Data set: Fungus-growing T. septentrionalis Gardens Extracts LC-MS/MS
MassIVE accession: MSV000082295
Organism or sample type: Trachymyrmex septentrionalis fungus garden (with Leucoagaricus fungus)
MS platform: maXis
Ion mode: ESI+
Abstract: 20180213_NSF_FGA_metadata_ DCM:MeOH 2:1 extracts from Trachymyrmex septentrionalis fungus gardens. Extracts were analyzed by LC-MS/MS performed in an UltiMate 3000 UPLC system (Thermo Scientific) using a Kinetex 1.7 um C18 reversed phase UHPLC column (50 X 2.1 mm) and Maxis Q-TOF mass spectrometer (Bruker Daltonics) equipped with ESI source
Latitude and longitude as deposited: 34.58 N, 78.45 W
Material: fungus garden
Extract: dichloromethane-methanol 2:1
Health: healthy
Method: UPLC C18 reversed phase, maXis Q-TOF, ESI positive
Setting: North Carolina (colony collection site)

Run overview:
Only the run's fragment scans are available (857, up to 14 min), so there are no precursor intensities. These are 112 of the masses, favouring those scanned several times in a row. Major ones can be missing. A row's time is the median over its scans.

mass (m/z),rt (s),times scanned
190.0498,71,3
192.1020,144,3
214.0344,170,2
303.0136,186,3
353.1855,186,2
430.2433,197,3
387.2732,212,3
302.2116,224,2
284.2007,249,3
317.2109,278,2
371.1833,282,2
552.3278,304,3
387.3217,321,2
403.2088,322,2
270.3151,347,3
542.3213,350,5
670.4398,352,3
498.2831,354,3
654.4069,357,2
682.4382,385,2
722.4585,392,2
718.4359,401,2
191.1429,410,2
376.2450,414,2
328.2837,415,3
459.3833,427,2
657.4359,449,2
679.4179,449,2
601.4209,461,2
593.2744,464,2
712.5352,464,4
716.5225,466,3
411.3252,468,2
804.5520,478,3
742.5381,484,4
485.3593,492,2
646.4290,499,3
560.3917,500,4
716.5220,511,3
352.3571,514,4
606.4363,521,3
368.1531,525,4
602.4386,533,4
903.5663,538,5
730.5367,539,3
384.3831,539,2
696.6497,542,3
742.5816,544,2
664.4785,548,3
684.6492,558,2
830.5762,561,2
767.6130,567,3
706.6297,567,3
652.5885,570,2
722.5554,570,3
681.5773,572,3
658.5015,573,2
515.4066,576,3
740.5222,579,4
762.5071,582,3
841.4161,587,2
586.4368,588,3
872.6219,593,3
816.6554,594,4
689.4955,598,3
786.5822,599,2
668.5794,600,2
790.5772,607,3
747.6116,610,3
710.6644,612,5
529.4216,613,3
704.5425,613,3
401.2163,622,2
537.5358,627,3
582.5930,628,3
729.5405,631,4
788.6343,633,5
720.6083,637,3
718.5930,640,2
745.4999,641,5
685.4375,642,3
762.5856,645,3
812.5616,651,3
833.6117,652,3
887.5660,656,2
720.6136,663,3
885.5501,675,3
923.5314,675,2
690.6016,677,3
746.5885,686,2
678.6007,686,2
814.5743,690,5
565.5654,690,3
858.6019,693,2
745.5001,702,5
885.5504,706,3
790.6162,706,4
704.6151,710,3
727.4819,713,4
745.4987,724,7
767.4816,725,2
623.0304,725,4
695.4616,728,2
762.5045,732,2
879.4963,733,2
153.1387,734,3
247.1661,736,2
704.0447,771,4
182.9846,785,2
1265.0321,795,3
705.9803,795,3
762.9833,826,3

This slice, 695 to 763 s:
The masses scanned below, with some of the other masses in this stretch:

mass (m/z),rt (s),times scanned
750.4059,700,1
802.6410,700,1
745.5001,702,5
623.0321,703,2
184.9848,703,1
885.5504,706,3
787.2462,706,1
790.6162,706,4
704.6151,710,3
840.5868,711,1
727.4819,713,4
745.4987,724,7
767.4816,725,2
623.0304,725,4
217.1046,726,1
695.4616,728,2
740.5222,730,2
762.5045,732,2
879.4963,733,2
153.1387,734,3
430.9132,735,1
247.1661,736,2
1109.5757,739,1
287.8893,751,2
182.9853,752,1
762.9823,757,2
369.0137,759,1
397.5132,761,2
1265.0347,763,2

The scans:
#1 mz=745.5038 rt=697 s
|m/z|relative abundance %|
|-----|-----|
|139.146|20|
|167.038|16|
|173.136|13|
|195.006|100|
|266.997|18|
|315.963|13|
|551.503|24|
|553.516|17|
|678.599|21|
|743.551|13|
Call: Best ion formula, uncertain: C38H75NaO10P+. A better scan would help confirm this.

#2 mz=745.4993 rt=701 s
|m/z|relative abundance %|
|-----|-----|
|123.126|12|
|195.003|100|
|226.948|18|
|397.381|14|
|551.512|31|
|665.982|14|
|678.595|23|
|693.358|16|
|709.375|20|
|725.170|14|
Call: Best ion formula, uncertain: C38H75NaO10P+.

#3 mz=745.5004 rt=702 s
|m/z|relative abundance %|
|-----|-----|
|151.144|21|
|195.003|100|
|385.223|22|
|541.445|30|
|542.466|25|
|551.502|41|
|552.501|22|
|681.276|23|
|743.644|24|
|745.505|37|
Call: Best ion formula, uncertain: C38H75NaO10P+.
Peak assignments: 745.505: C38H75NaO10P+ precursor; 195.003: C3H9NaO6P+

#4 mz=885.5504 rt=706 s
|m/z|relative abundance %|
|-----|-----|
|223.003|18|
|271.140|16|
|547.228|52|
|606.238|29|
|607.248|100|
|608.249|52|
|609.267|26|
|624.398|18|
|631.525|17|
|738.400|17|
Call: Best ion formula, uncertain: C55H73N4O6+. Confidence 0.58.
Candidates for C55H72N4O6 [M+H]+, with the chance of each: 0.20 Pheophytin-b, C=Cc1c(C)c2cc3nc(c4c5[nH]c(cc6nc(cc1[nH]2)C(C=O)=C6CC)c(C)c5C(=O)C4C(=O)OC)C(CCC(=O)OCC=C(C)CCCC(C)CCCC(C)CCCC(C)C)C3C; 0.07 C=CC1=C(C)c2cc3[nH]c(c4c5nc(cc6[nH]c(cc1n2)c(C=O)c6CC)C(C)=C5C(=O)C4C(=O)OC)C(CCC(=O)OCC=C(C)CCCC(C)CCCC(C)CCCC(C)C)C3C; 0.04 C=Cc1c(C=O)c2cc3nc(c4c5[nH]c(cc6nc(cc1[nH]2)C(C)=C6CC)c(C)c5C(=O)C4C(=O)OC)C(CCC(=O)OCC=C(C)CCCC(C)CCCC(C)CCCC(C)C)C3C; 0.69 not listed
Peak assignments: 738.400: C48H54N2O5+•; 609.267: C35H37N4O6+; 271.140: C11H19N4O4+

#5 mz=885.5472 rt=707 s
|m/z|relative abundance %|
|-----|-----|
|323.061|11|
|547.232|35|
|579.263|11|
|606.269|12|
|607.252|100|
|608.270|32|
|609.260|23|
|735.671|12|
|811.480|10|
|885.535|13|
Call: Best ion formula, uncertain: C55H73N4O6+. Confidence 0.58.
Candidates for C55H72N4O6 [M+H]+, with the chance of each: 0.20 Pheophytin-b, C=Cc1c(C)c2cc3nc(c4c5[nH]c(cc6nc(cc1[nH]2)C(C=O)=C6CC)c(C)c5C(=O)C4C(=O)OC)C(CCC(=O)OCC=C(C)CCCC(C)CCCC(C)CCCC(C)C)C3C; 0.08 C=CC1=C(C)c2cc3[nH]c(c4c5nc(cc6[nH]c(cc1n2)c(C=O)c6CC)C(C)=C5C(=O)C4C(=O)OC)C(CCC(=O)OCC=C(C)CCCC(C)CCCC(C)CCCC(C)C)C3C; 0.04 C=Cc1c(C=O)c2cc3nc(c4c5[nH]c(cc6nc(cc1[nH]2)C(C)=C6CC)c(C)c5C(=O)C4C(=O)OC)C(CCC(=O)OCC=C(C)CCCC(C)CCCC(C)CCCC(C)C)C3C; 0.03 CCC1=C(C)c2cc3[nH]c(cc4nc(c5c6[nH]c(cc1n2)c(C)c6C(O)=C5C(=O)OC)C(CCC(=O)OCC=C(C)CCCC(C)CCCC(C)CCCC(C)C)=C4C)c(C)c3C(C)=O; 0.03 C=CC1=C(C)c2cc3[nH]c(c4c5[nH]c(cc6nc(cc1n2)C(C=O)=C6CC)c(C)c5C(O)=C4C(=O)OC)C(CCC(=O)OCC=C(C)CCCC(C)CCCC(C)CCCC(C)C)C3C; 0.62 not listed
Peak assignments: 811.480: C51H63N4O5+ (loss of C4H10O); 607.252: C35H35N4O6+; 606.269: C37H38N2O6+•; 579.263: C34H35N4O5+; 547.232: C33H31N4O4+

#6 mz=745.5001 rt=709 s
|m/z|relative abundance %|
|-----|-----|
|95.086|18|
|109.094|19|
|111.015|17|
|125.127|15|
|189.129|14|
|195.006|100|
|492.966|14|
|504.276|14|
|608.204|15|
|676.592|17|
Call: Best ion formula, uncertain: C38H75NaO10P+.

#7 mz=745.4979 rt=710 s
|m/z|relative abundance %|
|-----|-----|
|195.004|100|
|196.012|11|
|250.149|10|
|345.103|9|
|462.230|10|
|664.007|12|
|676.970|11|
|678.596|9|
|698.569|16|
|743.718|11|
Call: Best ion formula, uncertain: C38H75NaO10P+.
Peak assignments: 195.004: C3H9NaO6P+

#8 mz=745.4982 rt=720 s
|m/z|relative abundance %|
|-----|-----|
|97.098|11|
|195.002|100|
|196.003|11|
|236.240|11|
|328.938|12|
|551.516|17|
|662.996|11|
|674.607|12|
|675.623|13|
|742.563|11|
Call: Best ion formula, uncertain: C38H75NaO10P+.
Peak assignments: 195.002: C3H9NaO6P+

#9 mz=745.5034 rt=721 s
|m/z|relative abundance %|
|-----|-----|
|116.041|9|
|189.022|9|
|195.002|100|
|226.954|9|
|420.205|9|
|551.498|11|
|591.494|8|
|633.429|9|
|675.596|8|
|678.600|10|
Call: Best ion formula, uncertain: C38H75NaO10P+.
Peak assignments: 195.002: C3H9NaO6P+

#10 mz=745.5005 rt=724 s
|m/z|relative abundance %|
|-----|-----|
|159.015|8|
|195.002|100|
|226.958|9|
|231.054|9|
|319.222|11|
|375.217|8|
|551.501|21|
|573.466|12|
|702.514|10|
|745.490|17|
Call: Best ion formula, uncertain: C38H75NaO10P+.
Peak assignments: 195.002: C3H9NaO6P+

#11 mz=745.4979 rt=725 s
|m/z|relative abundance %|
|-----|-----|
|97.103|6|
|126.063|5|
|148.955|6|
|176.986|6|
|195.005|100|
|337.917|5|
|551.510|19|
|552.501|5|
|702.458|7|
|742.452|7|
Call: Likely formula C38H75O10P ([M+Na]+, ion C38H75NaO10P+). Confidence 0.84.

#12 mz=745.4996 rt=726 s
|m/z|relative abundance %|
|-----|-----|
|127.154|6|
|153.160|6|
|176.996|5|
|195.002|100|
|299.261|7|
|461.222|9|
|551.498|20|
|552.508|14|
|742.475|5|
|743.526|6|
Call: Likely formula C38H75O10P ([M+Na]+, ion C38H75NaO10P+). Confidence 0.83. Likely class: Glycerophospholipids.
Peak assignments: 195.002: C3H9NaO6P+

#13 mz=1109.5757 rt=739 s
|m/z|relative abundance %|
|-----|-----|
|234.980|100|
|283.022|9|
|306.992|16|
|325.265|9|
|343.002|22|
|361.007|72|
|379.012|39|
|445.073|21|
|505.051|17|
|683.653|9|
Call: Best ion formula, uncertain: C59H85N2O18+. Confidence 0.69.
Candidates for C59H84N2O18 [M+H]+, with the chance of each: 0.49 Candicidin, CC1C=CC=CC=CC=CC=CC=CC=CC(OC2OC(C)C(O)C(N)C2O)CC(O)C(C(=O)O)C(O)CC(=O)CC(O)CC(O)CC(O)CC(=O)CCCC(=O)CC(=O)OC1C(C)CC(C)C(O)CC(=O)c1ccc(N)cc1; 0.51 not listed
Peak assignments: 325.265: C22H33N2+; 306.992: C9H7O12+; 283.022: C10H7N2O8+

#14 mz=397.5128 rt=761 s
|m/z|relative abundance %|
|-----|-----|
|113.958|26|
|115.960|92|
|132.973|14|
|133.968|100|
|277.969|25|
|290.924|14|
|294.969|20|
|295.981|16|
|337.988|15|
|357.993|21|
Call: Reads as inorganic or metal-containing ion. A better scan would help confirm this. Confidence 0.50.

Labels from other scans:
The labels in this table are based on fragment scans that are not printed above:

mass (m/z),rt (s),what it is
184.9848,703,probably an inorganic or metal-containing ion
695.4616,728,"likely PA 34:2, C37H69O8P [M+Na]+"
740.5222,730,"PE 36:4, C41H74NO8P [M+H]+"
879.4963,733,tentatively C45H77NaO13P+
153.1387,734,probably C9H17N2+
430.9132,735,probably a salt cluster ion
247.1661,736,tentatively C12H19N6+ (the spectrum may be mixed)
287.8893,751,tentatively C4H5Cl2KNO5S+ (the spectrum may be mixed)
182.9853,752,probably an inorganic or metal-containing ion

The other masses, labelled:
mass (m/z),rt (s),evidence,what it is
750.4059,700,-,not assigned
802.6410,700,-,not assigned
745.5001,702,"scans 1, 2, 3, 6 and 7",tentatively C38H75NaO10P+
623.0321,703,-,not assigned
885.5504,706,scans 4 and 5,tentatively C55H73N4O6+
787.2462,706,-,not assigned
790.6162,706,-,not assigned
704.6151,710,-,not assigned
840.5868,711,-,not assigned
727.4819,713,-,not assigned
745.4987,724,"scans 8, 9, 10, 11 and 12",probably C38H75O10P [M+Na]+
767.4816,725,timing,probably [M+2Na-H]+ of the molecule that gives 745.4987 (C38H75O10P)
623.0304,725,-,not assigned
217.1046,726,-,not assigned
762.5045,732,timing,probably [M+Na]+ of the molecule that gives 740.5222 (PE 36:4)
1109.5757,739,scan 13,tentatively C59H85N2O18+
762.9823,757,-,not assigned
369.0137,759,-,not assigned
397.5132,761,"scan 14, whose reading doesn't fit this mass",not assigned
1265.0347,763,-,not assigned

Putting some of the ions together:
- At 724 s, 2 masses probably come from one molecule, C38H75O10P: 745.4987 [M+Na]+ and 767.4816 [M+2Na-H]+.
- At 730 s, 2 masses probably come from one molecule, PE 36:4 (C41H74NO8P): 740.5222 [M+H]+ and 762.5045 [M+Na]+.